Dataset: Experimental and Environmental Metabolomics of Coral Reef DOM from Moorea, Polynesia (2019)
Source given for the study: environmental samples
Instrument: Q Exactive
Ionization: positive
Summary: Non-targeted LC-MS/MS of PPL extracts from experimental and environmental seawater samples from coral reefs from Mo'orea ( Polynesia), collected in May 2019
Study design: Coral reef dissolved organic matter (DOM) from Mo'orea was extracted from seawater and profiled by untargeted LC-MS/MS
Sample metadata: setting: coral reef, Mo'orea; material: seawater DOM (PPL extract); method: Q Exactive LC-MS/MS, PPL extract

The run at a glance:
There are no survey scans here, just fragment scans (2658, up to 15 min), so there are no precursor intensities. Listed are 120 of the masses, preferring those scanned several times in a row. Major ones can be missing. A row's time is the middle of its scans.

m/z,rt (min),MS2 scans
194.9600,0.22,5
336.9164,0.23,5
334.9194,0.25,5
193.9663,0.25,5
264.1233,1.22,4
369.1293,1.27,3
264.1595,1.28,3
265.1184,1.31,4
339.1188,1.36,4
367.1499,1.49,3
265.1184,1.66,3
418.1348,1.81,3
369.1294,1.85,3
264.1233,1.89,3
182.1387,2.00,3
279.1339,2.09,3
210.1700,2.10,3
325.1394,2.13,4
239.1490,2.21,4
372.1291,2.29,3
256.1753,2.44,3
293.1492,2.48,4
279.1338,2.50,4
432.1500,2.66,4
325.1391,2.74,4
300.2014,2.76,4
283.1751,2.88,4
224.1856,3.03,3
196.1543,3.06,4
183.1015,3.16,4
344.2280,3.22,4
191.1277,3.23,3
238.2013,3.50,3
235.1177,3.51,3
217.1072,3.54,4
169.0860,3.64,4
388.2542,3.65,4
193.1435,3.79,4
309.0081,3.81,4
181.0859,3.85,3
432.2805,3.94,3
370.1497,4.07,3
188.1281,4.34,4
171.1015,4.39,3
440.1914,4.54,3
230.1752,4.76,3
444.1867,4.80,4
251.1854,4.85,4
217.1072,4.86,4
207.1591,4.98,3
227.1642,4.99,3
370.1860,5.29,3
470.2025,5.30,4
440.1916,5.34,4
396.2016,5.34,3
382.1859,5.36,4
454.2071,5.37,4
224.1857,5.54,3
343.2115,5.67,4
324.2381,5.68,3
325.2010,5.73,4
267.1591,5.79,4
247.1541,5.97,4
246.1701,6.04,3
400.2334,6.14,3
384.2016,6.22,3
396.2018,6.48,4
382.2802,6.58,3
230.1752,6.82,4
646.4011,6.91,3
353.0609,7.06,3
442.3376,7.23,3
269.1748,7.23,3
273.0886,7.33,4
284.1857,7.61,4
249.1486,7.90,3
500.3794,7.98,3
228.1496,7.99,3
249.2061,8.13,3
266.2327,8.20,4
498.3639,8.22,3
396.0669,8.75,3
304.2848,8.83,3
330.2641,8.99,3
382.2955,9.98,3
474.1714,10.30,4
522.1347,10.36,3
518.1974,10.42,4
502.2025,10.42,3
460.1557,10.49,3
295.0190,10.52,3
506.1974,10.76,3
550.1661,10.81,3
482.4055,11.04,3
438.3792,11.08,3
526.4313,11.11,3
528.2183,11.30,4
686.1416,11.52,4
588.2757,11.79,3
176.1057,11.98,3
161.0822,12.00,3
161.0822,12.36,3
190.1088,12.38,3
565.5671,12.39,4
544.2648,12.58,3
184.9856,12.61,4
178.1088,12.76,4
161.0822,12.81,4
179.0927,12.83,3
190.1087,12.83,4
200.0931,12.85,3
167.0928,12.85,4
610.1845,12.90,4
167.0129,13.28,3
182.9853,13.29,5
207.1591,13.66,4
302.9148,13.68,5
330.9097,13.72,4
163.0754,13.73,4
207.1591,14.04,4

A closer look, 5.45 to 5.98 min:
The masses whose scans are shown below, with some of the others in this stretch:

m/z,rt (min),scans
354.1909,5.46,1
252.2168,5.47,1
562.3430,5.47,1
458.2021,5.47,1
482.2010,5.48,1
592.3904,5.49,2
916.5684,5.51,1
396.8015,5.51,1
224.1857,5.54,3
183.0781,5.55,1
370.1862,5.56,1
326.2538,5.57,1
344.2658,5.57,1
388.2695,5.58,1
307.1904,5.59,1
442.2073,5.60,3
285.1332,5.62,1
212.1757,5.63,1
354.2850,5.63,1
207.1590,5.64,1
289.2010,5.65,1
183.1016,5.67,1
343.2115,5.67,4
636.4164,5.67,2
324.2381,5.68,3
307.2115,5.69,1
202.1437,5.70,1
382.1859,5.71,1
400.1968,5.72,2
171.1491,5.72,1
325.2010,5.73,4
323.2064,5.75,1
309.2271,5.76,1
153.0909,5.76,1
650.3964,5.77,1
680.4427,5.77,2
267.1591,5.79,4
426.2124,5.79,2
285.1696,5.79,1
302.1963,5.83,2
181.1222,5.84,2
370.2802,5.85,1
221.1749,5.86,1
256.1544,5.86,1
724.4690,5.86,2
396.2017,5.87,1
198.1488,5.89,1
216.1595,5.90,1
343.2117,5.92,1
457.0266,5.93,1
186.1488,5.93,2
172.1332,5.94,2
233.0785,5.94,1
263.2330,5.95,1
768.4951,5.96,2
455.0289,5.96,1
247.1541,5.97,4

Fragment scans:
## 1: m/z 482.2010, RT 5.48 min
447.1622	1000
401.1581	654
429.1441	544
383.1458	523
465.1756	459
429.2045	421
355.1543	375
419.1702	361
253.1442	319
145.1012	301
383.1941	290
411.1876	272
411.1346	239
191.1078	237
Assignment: Ion formula C23H32NO10+; adduct and structure open. (p = 0.99).
Peak assignments:
465.1756 = C23H29O10+ (loss of NH3)
419.1702 = C22H27O8+ (loss of CH5NO2)
383.1941 = C19H29NO7+•
355.1543 = C21H23O5+
253.1442 = C14H21O4+
191.1078 = C12H15O2+
145.1012 = C11H13+

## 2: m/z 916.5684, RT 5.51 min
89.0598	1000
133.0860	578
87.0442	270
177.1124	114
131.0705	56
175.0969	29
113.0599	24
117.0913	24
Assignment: [M+NH4]+ of C40H82O21, probably OCCOCCOCCOCCOCCOCCOCCOCCOCCOCCOCCOCCOCCOCCOCCOCCOCCOCCOCCOCCO. (p = 0.77).
Chance of each structure for C40H82O21 [M+NH4]+:
OCCOCCOCCOCCOCCOCCOCCOCCOCCOCCOCCOCCOCCOCCOCCOCCOCCOCCOCCOCCO: 0.77
none of these: 0.23
Peak assignments:
177.1124 = C8H17O4+ (piece *CCOCCOCCOCCO)
133.0860 = C6H13O3+ (piece *CCOCCOCCO)
131.0705 = C6H11O3+
89.0598 = C4H9O2+ (piece *CCOCCO)
87.0442 = C4H7O2+

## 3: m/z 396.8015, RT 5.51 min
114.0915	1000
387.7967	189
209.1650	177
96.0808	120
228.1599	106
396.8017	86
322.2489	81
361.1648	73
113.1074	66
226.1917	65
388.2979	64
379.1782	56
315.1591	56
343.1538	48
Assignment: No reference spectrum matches. No formula scored well. Small ions: 114.0915 C6H12NO+, 113.1074 C6H13N2+, 96.0808 C6H10N+.

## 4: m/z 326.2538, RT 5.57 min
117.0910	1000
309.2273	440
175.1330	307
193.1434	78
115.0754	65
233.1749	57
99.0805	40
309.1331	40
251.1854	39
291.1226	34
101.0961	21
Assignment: Tentatively PPG (5), CC(O)COC(C)COC(C)COC(C)COC(C)CO or a related isomer (C15H32O6, [M+NH4]+). (p = 0.57). Likely class: Organooxygen compounds.
Chance of each structure for C15H32O6 [M+NH4]+:
PPG (5), CC(O)COC(C)COC(C)COC(C)COC(C)CO: 0.33
OCCCOCCCOCCCOCCCOCCCO: 0.22
CC(O)COCC(C)OCC(C)OCC(C)OCC(C)O (in silico): 0.06
CC(O)COC(C)COCC(C)OCC(C)OCC(C)O: 0.04
CC(O)COCC(C)OC(C)COCC(C)OC(C)CO: 0.03
none of these: 0.32
Peak assignments:
309.2273 = C15H33O6+ (loss of NH3)
233.1749 = C12H25O4+
193.1434 = C9H21O4+ (loss of C6H15NO2)
175.1330 = C9H19O3+
117.0910 = C6H13O2+
115.0754 = C6H11O2+
99.0805 = C6H11O+

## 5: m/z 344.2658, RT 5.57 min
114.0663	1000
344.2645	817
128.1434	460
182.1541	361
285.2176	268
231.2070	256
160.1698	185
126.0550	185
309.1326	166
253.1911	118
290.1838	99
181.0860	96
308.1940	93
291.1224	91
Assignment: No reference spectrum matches. Tentative formulas, best first: C16H34N5O3+, score 0.14. Small ions: 160.1698 C9H22NO+, 128.1434 C8H18N+, 126.0550 C6H8NO2+, 114.0663 C4H8N3O+.

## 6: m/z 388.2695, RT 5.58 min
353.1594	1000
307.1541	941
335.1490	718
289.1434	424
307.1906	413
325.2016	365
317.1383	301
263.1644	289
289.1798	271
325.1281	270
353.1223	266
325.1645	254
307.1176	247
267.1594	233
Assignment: Ion formula probably C20H38NO6+. A better scan would help confirm this. Some main peaks are unassigned, so the spectrum may be mixed.

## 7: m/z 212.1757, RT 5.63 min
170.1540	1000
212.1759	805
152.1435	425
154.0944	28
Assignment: C11H22N3O+; most likely C11H21N3O as [M+H]+. No structure assigned. (p = 0.82).
Peak assignments:
212.1759 = C11H22N3O+ (precursor)
170.1540 = C10H20NO+ (loss of CH2N2)
152.1435 = C10H18N+ (loss of CH4N2O)

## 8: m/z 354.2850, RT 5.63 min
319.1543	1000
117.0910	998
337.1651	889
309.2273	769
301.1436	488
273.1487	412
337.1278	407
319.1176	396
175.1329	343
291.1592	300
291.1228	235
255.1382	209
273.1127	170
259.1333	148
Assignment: C17H40NO6+; most likely C17H36O6 as [M+NH4]+. No structure assigned. Some main peaks are unassigned, so the spectrum may be mixed.

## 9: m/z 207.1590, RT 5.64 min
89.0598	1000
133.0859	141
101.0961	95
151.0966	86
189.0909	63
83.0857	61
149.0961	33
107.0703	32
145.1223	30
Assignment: Triethylene glycol monobutyl ether, CCCCOCCOCCOCCO; C10H22O4, [M+H]+. No standard was run. (p = 0.98). Likely class: Organooxygen compounds.
Chance of each structure for C10H22O4 [M+H]+:
Triethylene glycol monobutyl ether, CCCCOCCOCCOCCO: 0.98
none of these: 0.02
Peak assignments:
151.0966 = C6H15O4+ (piece *OCCOCCOCCO)
133.0859 = C6H13O3+ (piece *CCOCCOCCO)
101.0961 = C6H13O+ (piece *CCOCCCC)
89.0598 = C4H9O2+ (piece *CCOCCO)
83.0857 = C6H11+

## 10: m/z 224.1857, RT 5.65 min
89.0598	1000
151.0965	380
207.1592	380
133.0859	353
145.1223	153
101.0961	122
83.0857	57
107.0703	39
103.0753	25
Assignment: Triethylene glycol monobutyl ether, CCCCOCCOCCOCCO; C10H22O4, [M+NH4]+. No standard was run. (p = 0.96). Likely class: Organooxygen compounds.
Chance of each structure for C10H22O4 [M+NH4]+:
Triethylene glycol monobutyl ether, CCCCOCCOCCOCCO: 0.96
none of these: 0.04
Peak assignments:
207.1592 = C10H23O4+ (loss of NH3)
151.0965 = C6H15O4+ (piece *OCCOCCOCCO)
145.1223 = C8H17O2+ (piece *CCOCCOCCCC)
101.0961 = C6H13O+ (piece *CCOCCCC)
89.0598 = C4H9O2+ (piece *CCOCCO)
83.0857 = C6H11+

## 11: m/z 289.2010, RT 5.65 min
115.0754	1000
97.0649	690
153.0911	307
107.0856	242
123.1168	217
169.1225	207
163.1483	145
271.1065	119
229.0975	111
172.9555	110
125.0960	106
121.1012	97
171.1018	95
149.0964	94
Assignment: C15H29O5+; most likely C15H28O5 as [M+H]+. No structure assigned. (p = 0.86).
Peak assignments:
171.1018 = C9H15O3+ (loss of C6H14O2)
169.1225 = C10H17O2+ (loss of C5H12O3)
163.1483 = C12H19+
153.0911 = C9H13O2+
149.0964 = C10H13O+
125.0960 = C8H13O+ (loss of C7H16O4)
123.1168 = C9H15+ (loss of C6H14O5)
121.1012 = C9H13+
115.0754 = C6H11O2+ (loss of C9H18O3)
107.0856 = C8H11+
97.0649 = C6H9O+ (loss of C9H20O4)

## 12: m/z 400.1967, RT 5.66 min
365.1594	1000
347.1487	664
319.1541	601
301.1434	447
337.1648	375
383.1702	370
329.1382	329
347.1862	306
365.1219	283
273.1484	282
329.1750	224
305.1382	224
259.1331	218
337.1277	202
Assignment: C19H30NO8+; most likely C19H26O8 as [M+NH4]+. No structure assigned. (p = 0.95).
Peak assignments:
383.1702 = C19H27O8+ (loss of NH3)
365.1594 = C19H25O7+ (loss of H2O + NH3)
347.1487 = C19H23O6+ (loss of 2 H2O + NH3)
337.1648 = C18H25O6+ (loss of CH5NO2)
337.1277 = C17H21O7+
329.1382 = C19H21O5+
319.1541 = C18H23O5+
305.1382 = C17H21O5+
301.1434 = C18H21O4+
273.1484 = C17H21O3+
259.1331 = C16H19O3+

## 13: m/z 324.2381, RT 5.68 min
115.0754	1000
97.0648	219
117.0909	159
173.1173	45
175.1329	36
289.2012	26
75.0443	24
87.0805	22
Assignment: C15H34NO6+; most likely C15H30O6 as [M+NH4]+. No structure assigned. (p = 1.00).
Peak assignments:
173.1173 = C9H17O3+
117.0909 = C6H13O2+
115.0754 = C6H11O2+
97.0648 = C6H9O+

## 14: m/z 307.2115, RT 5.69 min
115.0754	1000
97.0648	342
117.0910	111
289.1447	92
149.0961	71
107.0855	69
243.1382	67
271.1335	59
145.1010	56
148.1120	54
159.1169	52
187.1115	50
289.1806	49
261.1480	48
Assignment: Comes out with scan 13, and together they fit one molecule, C15H30O6, as [M+NH4]+ there and [M+H]+ here. The ion is then C15H31O6+.
Peak assignments:
159.1169 = C12H15+
149.0961 = C10H13O+
145.1010 = C11H13+
117.0910 = C6H13O2+ (loss of C9H18O4)
115.0754 = C6H11O2+ (loss of C9H20O4)
107.0855 = C8H11+
97.0648 = C6H9O+

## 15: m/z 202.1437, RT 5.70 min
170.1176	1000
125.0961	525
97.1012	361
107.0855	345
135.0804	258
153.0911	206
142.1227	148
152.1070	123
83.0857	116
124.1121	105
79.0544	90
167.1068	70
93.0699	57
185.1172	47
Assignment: Ion formula C10H20NO3+; adduct and structure open. (p = 1.00).
Peak assignments:
185.1172 = C10H17O3+ (loss of NH3)
170.1176 = C9H16NO2+ (loss of CH4O)
167.1068 = C10H15O2+ (loss of H2O + NH3)
153.0911 = C9H13O2+
152.1070 = C9H14NO+
142.1227 = C8H16NO+ (loss of C2H4O2)
135.0804 = C9H11O+
125.0961 = C8H13O+ (loss of C2H7NO2)
124.1121 = C8H14N+ (loss of C2H6O3)
107.0855 = C8H11+
97.1012 = C7H13+ (loss of C3H7NO3)
93.0699 = C7H9+
83.0857 = C6H11+ (loss of C4H9NO3)
79.0544 = C6H7+

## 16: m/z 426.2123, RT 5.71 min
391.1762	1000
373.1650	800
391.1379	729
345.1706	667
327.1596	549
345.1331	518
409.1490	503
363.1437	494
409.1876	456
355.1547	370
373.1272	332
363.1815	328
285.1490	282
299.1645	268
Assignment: C21H32NO8+; most likely C21H28O8 as [M+NH4]+. No structure assigned. (p = 0.97).
Peak assignments:
391.1762 = C21H27O7+ (loss of H2O + NH3)
373.1650 = C21H25O6+ (loss of 2 H2O + NH3)
363.1815 = C20H27O6+ (loss of CH5NO2)
363.1437 = C19H23O7+
355.1547 = C21H23O5+
345.1706 = C20H25O5+
345.1331 = C19H21O6+
327.1596 = C20H23O4+
299.1645 = C19H23O3+
285.1490 = C18H21O3+

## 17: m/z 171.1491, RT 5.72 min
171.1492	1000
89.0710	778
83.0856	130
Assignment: C9H19N2O+; most likely C9H18N2O as [M+H]+. No structure assigned. (p = 0.94).
Chance of each structure for C9H18N2O [M+H]+:
2-amino-N-cyclohexylpropanamide, CC(N)C(=O)NC1CCCCC1: 0.08
2-(methylamino)-N-(1-methylcyclopentyl)acetamide, CNCC(=O)NC1(C)CCCC1: 0.04
1-Cyclohexyl-3-ethylurea, CCNC(=O)NC1CCCCC1: 0.04
none of these: 0.84
Peak assignments:
171.1492 = C9H19N2O+ (precursor)
89.0710 = C3H9N2O+ (loss of C6H10)
83.0856 = C6H11+ (loss of C3H8N2O)

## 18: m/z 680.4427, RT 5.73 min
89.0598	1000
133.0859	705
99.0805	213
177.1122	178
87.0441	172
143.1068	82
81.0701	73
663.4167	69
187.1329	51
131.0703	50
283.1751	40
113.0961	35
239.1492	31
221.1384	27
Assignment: Tentatively OCCOCCOCCOCCOCCOCCOCCCCOCCOCCOCCOCCOCCOCCOCCO or a related isomer (C30H62O15, [M+NH4]+). (p = 0.52).
Peak assignments:
663.4167 = C30H63O15+ (loss of NH3)
187.1329 = C10H19O3+
177.1122 = C8H17O4+
143.1068 = C8H15O2+
133.0859 = C6H13O3+
131.0703 = C6H11O3+
99.0805 = C6H11O+
89.0598 = C4H9O2+
87.0441 = C4H7O2+
81.0701 = C6H9+

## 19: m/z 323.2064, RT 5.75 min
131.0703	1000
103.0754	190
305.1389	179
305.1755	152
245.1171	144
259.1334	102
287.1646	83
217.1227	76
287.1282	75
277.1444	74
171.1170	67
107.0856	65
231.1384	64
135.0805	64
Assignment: Ion formula probably C15H31O7+. (p = 0.59).
Peak assignments:
171.1170 = C13H15+
135.0805 = C9H11O+
131.0703 = C6H11O3+ (loss of C9H20O4)
107.0856 = C8H11+
103.0754 = C5H11O2+

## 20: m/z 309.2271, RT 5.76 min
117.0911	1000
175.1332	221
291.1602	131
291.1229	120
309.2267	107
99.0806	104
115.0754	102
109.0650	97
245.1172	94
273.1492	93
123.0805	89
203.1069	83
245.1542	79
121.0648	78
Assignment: C15H33O6+; most likely C15H32O6 as [M+H]+. No structure assigned. A better scan would help confirm this. (p = 0.93).
Peak assignments:
309.2267 = C15H33O6+ (precursor)
175.1332 = C9H19O3+ (loss of C6H14O3)
123.0805 = C8H11O+
121.0648 = C8H9O+
117.0911 = C6H13O2+ (loss of C9H20O4)
115.0754 = C6H11O2+
109.0650 = C7H9O+
99.0806 = C6H11O+

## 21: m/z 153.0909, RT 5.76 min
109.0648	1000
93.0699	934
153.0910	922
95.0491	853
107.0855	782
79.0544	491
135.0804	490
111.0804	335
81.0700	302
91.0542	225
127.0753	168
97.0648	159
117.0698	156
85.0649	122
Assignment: Ion formula C9H13O2+; adduct and structure open. Possibly formed in the source. (p = 1.00).
Peak assignments:
153.0910 = C9H13O2+ (precursor)
135.0804 = C9H11O+ (loss of H2O)
127.0753 = C7H11O2+ (loss of C2H2)
117.0698 = C9H9+ (loss of 2 H2O)
111.0804 = C7H11O+ (loss of C2H2O)
109.0648 = C7H9O+ (loss of C2H4O)
107.0855 = C8H11+ (loss of CH2O2)
97.0648 = C6H9O+ (loss of C3H4O)
95.0491 = C6H7O+ (loss of C3H6O)
93.0699 = C7H9+ (loss of C2H4O2)
91.0542 = C7H7+ (loss of C2H6O2)
85.0649 = C5H9O+ (loss of C4H4O)
81.0700 = C6H9+ (loss of C3H4O2)
79.0544 = C6H7+ (loss of C3H6O2)

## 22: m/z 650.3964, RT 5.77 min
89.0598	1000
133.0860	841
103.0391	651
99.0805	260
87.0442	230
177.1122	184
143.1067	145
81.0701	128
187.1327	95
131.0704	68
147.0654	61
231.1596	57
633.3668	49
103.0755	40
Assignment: C28H60NO15+; most likely C28H56O15 as [M+NH4]+. No structure assigned. (p = 0.96).
Peak assignments:
231.1596 = C12H23O4+
187.1327 = C10H19O3+
177.1122 = C8H17O4+
147.0654 = C6H11O4+
143.1067 = C8H15O2+
133.0860 = C6H13O3+
131.0704 = C6H11O3+
103.0755 = C5H11O2+
103.0391 = C4H7O3+
99.0805 = C6H11O+
89.0598 = C4H9O2+
87.0442 = C4H7O2+
81.0701 = C6H9+

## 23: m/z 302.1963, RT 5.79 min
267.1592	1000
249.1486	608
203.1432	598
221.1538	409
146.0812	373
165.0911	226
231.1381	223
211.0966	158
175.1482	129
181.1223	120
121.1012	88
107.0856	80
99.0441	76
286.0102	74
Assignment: Ion formula C15H28NO5+; adduct and structure open. (p = 1.00).
Peak assignments:
267.1592 = C15H23O4+ (loss of H2O + NH3)
249.1486 = C15H21O3+ (loss of 2 H2O + NH3)
231.1381 = C15H19O2+
221.1538 = C14H21O2+
203.1432 = C14H19O+
181.1223 = C11H17O2+ (loss of C4H11NO3)
175.1482 = C13H19+
165.0911 = C10H13O2+
121.1012 = C9H13+ (loss of C6H15NO5)
107.0856 = C8H11+ (loss of C7H17NO5)
99.0441 = C5H7O2+

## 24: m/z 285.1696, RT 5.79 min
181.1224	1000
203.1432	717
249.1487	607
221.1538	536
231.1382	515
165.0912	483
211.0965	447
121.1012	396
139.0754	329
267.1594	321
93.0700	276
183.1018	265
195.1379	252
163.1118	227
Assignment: Ion formula C15H25O5+; adduct and structure open. (p = 1.00).
Peak assignments:
267.1594 = C15H23O4+ (loss of H2O)
249.1487 = C15H21O3+ (loss of 2 H2O)
231.1382 = C15H19O2+ (loss of 3 H2O)
221.1538 = C14H21O2+ (loss of CH2O2 + H2O)
211.0965 = C11H15O4+ (loss of C4H10O)
203.1432 = C14H19O+
195.1379 = C12H19O2+ (loss of C3H6O3)
183.1018 = C10H15O3+ (loss of C5H10O2)
181.1224 = C11H17O2+ (loss of C4H8O3)
165.0912 = C10H13O2+ (loss of C5H12O3)
163.1118 = C11H15O+ (loss of C4H10O4)
139.0754 = C8H11O2+ (loss of C7H14O3)
121.1012 = C9H13+ (loss of C6H12O5)
93.0700 = C7H9+ (loss of C8H16O5)

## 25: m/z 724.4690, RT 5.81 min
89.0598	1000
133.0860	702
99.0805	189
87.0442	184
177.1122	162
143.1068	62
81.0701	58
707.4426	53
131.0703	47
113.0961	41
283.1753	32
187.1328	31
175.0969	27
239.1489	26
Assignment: C32H70NO16+; most likely C32H66O16 as [M+NH4]+. No structure assigned. (p = 0.80).
Peak assignments:
707.4426 = C32H67O16+ (loss of NH3)
177.1122 = C8H17O4+
143.1068 = C8H15O2+
133.0860 = C6H13O3+
131.0703 = C6H11O3+
113.0961 = C7H13O+
99.0805 = C6H11O+
89.0598 = C4H9O2+
87.0442 = C4H7O2+
81.0701 = C6H9+

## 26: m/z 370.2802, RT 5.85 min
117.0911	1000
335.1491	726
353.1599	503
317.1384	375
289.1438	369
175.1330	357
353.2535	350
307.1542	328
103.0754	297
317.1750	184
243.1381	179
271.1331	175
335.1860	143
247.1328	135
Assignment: C17H40NO7+; most likely C17H36O7 as [M+NH4]+. No structure assigned. Some main peaks are unassigned, so the spectrum may be mixed.

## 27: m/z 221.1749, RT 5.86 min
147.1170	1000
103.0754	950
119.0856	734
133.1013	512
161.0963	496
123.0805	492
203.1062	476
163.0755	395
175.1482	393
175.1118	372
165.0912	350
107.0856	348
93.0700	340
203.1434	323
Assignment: C11H25O4+; most likely C11H24O4 as [M+H]+. No structure assigned.

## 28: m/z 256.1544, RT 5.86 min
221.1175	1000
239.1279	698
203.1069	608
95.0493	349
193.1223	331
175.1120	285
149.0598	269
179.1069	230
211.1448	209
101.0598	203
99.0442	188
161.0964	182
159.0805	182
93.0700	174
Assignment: C13H22NO4+; most likely C13H18O4 as [M+NH4]+. No structure assigned. (p = 0.98).
Peak assignments:
239.1279 = C13H19O4+ (loss of NH3)
221.1175 = C13H17O3+ (loss of H2O + NH3)
203.1069 = C13H15O2+ (loss of 2 H2O + NH3)
193.1223 = C12H17O2+ (loss of CH5NO2)
179.1069 = C11H15O2+ (loss of C2H7NO2)
175.1120 = C12H15O+
161.0964 = C11H13O+
159.0805 = C11H11O+
101.0598 = C5H9O2+ (loss of C8H13NO2)
99.0442 = C5H7O2+ (loss of C8H15NO2)
95.0493 = C6H7O+ (loss of C7H15NO3)
93.0700 = C7H9+ (loss of C6H13NO4)

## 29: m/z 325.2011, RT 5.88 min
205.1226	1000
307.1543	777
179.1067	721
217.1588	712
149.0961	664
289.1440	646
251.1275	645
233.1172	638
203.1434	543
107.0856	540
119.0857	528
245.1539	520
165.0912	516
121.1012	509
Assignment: C18H29O5+; most likely C18H28O5 as [M+H]+. No structure assigned. (p = 0.82).
Peak assignments:
251.1275 = C14H19O4+ (loss of C4H10O)
245.1539 = C16H21O2+
217.1588 = C15H21O+ (loss of C3H8O4)
205.1226 = C13H17O2+ (loss of C5H12O3)
203.1434 = C14H19O+ (loss of C4H10O4)
179.1067 = C11H15O2+ (loss of C7H14O3)
165.0912 = C10H13O2+ (loss of C8H16O3)
149.0961 = C10H13O+ (loss of C8H16O4)
121.1012 = C9H13+
119.0857 = C9H11+
107.0856 = C8H11+

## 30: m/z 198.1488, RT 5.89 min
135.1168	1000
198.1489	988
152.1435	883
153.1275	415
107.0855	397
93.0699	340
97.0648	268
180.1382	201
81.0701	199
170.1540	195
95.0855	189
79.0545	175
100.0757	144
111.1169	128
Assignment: Ion formula C11H20NO2+; adduct and structure open. (p = 1.00).
Peak assignments:
198.1489 = C11H20NO2+ (precursor)
180.1382 = C11H18NO+ (loss of H2O)
170.1540 = C10H20NO+ (loss of CO)
153.1275 = C10H17O+ (loss of CH3NO)
152.1435 = C10H18N+ (loss of CH2O2)
135.1168 = C10H15+ (loss of CH5NO2)
111.1169 = C8H15+ (loss of C3H5NO2)
107.0855 = C8H11+ (loss of C3H9NO2)
100.0757 = C5H10NO+ (loss of C6H10O)
97.0648 = C6H9O+ (loss of C5H11NO)
95.0855 = C7H11+ (loss of C4H9NO2)
93.0699 = C7H9+ (loss of C4H11NO2)
81.0701 = C6H9+ (loss of C5H11NO2)
79.0545 = C6H7+ (loss of C5H13NO2)

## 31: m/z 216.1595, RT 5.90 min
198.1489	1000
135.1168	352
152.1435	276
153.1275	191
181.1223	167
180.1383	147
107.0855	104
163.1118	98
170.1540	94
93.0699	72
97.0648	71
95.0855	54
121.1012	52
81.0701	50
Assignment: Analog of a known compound (CCCC(C)CC(CN)CC(=O)O); mass difference +27.9949, +CO. (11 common, 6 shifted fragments) That gives C11H21NO3 ([M+H]+). The link is tentative.
Peak assignments:
198.1489 = C11H20NO2+ (loss of H2O)
181.1223 = C11H17O2+ (loss of H2O + NH3)
180.1383 = C11H18NO+ (loss of 2 H2O)
170.1540 = C10H20NO+ (loss of CH2O2)
163.1118 = C11H15O+ (loss of 2 H2O + NH3)
153.1275 = C10H17O+ (loss of CH5NO2)
152.1435 = C10H18N+ (loss of CH2O2 + H2O)
135.1168 = C10H15+
107.0855 = C8H11+
97.0648 = C6H9O+ (loss of C5H13NO2)
95.0855 = C7H11+ (loss of C4H11NO3)
93.0699 = C7H9+
81.0701 = C6H9+ (loss of C5H13NO3)

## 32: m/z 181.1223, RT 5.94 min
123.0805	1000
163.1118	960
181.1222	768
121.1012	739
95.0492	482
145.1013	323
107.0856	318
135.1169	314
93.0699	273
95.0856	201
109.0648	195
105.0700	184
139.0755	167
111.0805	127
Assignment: Ion formula C11H17O2+; adduct and structure open. (p = 1.00).
Peak assignments:
181.1222 = C11H17O2+ (precursor)
163.1118 = C11H15O+ (loss of H2O)
145.1013 = C11H13+ (loss of 2 H2O)
139.0755 = C8H11O2+ (loss of C3H6)
135.1169 = C10H15+ (loss of CH2O2)
123.0805 = C8H11O+ (loss of C3H6O)
121.1012 = C9H13+ (loss of C2H4O2)
111.0805 = C7H11O+ (loss of C4H6O)
109.0648 = C7H9O+ (loss of C4H8O)
107.0856 = C8H11+ (loss of C3H6O2)
105.0700 = C8H9+ (loss of C3H8O2)
95.0856 = C7H11+ (loss of C4H6O2)
95.0492 = C6H7O+ (loss of C5H10O)
93.0699 = C7H9+ (loss of C4H8O2)

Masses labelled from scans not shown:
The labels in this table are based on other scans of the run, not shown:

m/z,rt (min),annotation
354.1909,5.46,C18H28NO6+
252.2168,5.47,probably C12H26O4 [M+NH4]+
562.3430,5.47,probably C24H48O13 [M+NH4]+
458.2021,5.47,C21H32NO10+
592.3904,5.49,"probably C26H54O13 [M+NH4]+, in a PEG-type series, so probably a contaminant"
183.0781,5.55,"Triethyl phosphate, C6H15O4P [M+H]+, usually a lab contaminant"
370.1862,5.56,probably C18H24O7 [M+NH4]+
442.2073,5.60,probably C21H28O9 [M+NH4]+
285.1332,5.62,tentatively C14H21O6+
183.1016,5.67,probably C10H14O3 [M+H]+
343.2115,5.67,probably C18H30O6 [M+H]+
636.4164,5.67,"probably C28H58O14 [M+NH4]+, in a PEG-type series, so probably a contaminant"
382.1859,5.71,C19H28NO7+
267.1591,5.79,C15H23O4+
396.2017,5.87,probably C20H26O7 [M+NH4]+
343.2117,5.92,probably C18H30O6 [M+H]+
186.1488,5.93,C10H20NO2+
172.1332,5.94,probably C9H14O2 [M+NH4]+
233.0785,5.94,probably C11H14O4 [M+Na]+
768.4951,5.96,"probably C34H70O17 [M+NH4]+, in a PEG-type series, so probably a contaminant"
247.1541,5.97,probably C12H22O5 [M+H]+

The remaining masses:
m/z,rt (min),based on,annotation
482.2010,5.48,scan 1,C23H32NO10+
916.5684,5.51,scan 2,"likely OCCOCCOCCOCCOCCOCCOCCOCCOCCOCCOCCOCCOCCOCCOCCOCCOCCOCCOCCOCCO, C40H82O21 [M+NH4]+, usually a lab contaminant"
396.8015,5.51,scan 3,unknown
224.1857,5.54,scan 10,"Triethylene glycol monobutyl ether, C10H22O4 [M+NH4]+, usually a lab contaminant"
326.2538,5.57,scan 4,"tentatively PPG (5) or an isomer, C15H32O6 [M+NH4]+, usually a lab contaminant"
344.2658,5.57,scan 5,unknown
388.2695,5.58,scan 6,tentatively C20H38NO6+ (the spectrum may be mixed)
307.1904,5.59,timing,probably [M+H-2H2O]+ of the molecule that gives 343.2115 (C18H30O6)
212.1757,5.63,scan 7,probably C11H21N3O [M+H]+
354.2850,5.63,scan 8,probably C17H36O6 [M+NH4]+ (the spectrum may be mixed)
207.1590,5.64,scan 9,"Triethylene glycol monobutyl ether, C10H22O4 [M+H]+, usually a lab contaminant"
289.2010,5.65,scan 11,probably C15H28O5 [M+H]+
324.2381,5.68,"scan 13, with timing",probably [M+NH4]+ of the molecule that gives 307.2115 (C15H30O6)
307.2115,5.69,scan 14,probably C15H30O6 [M+H]+
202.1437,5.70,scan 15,C10H20NO3+
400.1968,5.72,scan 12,probably C19H26O8 [M+NH4]+
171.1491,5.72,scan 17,probably C9H18N2O [M+H]+
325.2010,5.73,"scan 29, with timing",probably [M+H-H2O]+ of the molecule that gives 343.2115 (C18H30O6)
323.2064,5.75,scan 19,tentatively C15H31O7+
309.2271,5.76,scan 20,probably C15H32O6 [M+H]+
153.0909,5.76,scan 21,C9H13O2+
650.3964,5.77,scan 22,probably C28H56O15 [M+NH4]+
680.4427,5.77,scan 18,"tentatively OCCOCCOCCOCCOCCOCCOCCCCOCCOCCOCCOCCOCCOCCOCCO or an isomer, C30H62O15 [M+NH4]+, usually a lab contaminant"
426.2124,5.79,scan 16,probably C21H28O8 [M+NH4]+
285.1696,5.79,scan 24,C15H25O5+
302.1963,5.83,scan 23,C15H28NO5+
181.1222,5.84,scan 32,C11H17O2+
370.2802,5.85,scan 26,probably C17H36O7 [M+NH4]+ (the spectrum may be mixed)
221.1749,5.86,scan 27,probably C11H24O4 [M+H]+
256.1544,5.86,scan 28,probably C13H18O4 [M+NH4]+
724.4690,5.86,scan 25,"probably C32H66O16 [M+NH4]+, in a PEG-type series, so probably a contaminant"
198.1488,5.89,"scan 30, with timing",probably [M+H-H2O]+ of the molecule that gives 216.1595 (C11H21NO3)
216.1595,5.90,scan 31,probably C11H21NO3 [M+H]+
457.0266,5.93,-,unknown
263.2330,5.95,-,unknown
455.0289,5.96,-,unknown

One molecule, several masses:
- At 5.67 min, 3 masses probably come from one molecule, C18H30O6: 343.2115 [M+H]+, 325.2010 [M+H-H2O]+ and 307.1904 [M+H-2H2O]+.
- At 5.69 min, 2 masses probably come from one molecule, C15H30O6: 307.2115 [M+H]+ and 324.2381 [M+NH4]+.
- At 5.90 min, 2 masses probably come from one molecule, C11H21NO3: 216.1595 [M+H]+ and 198.1488 [M+H-H2O]+.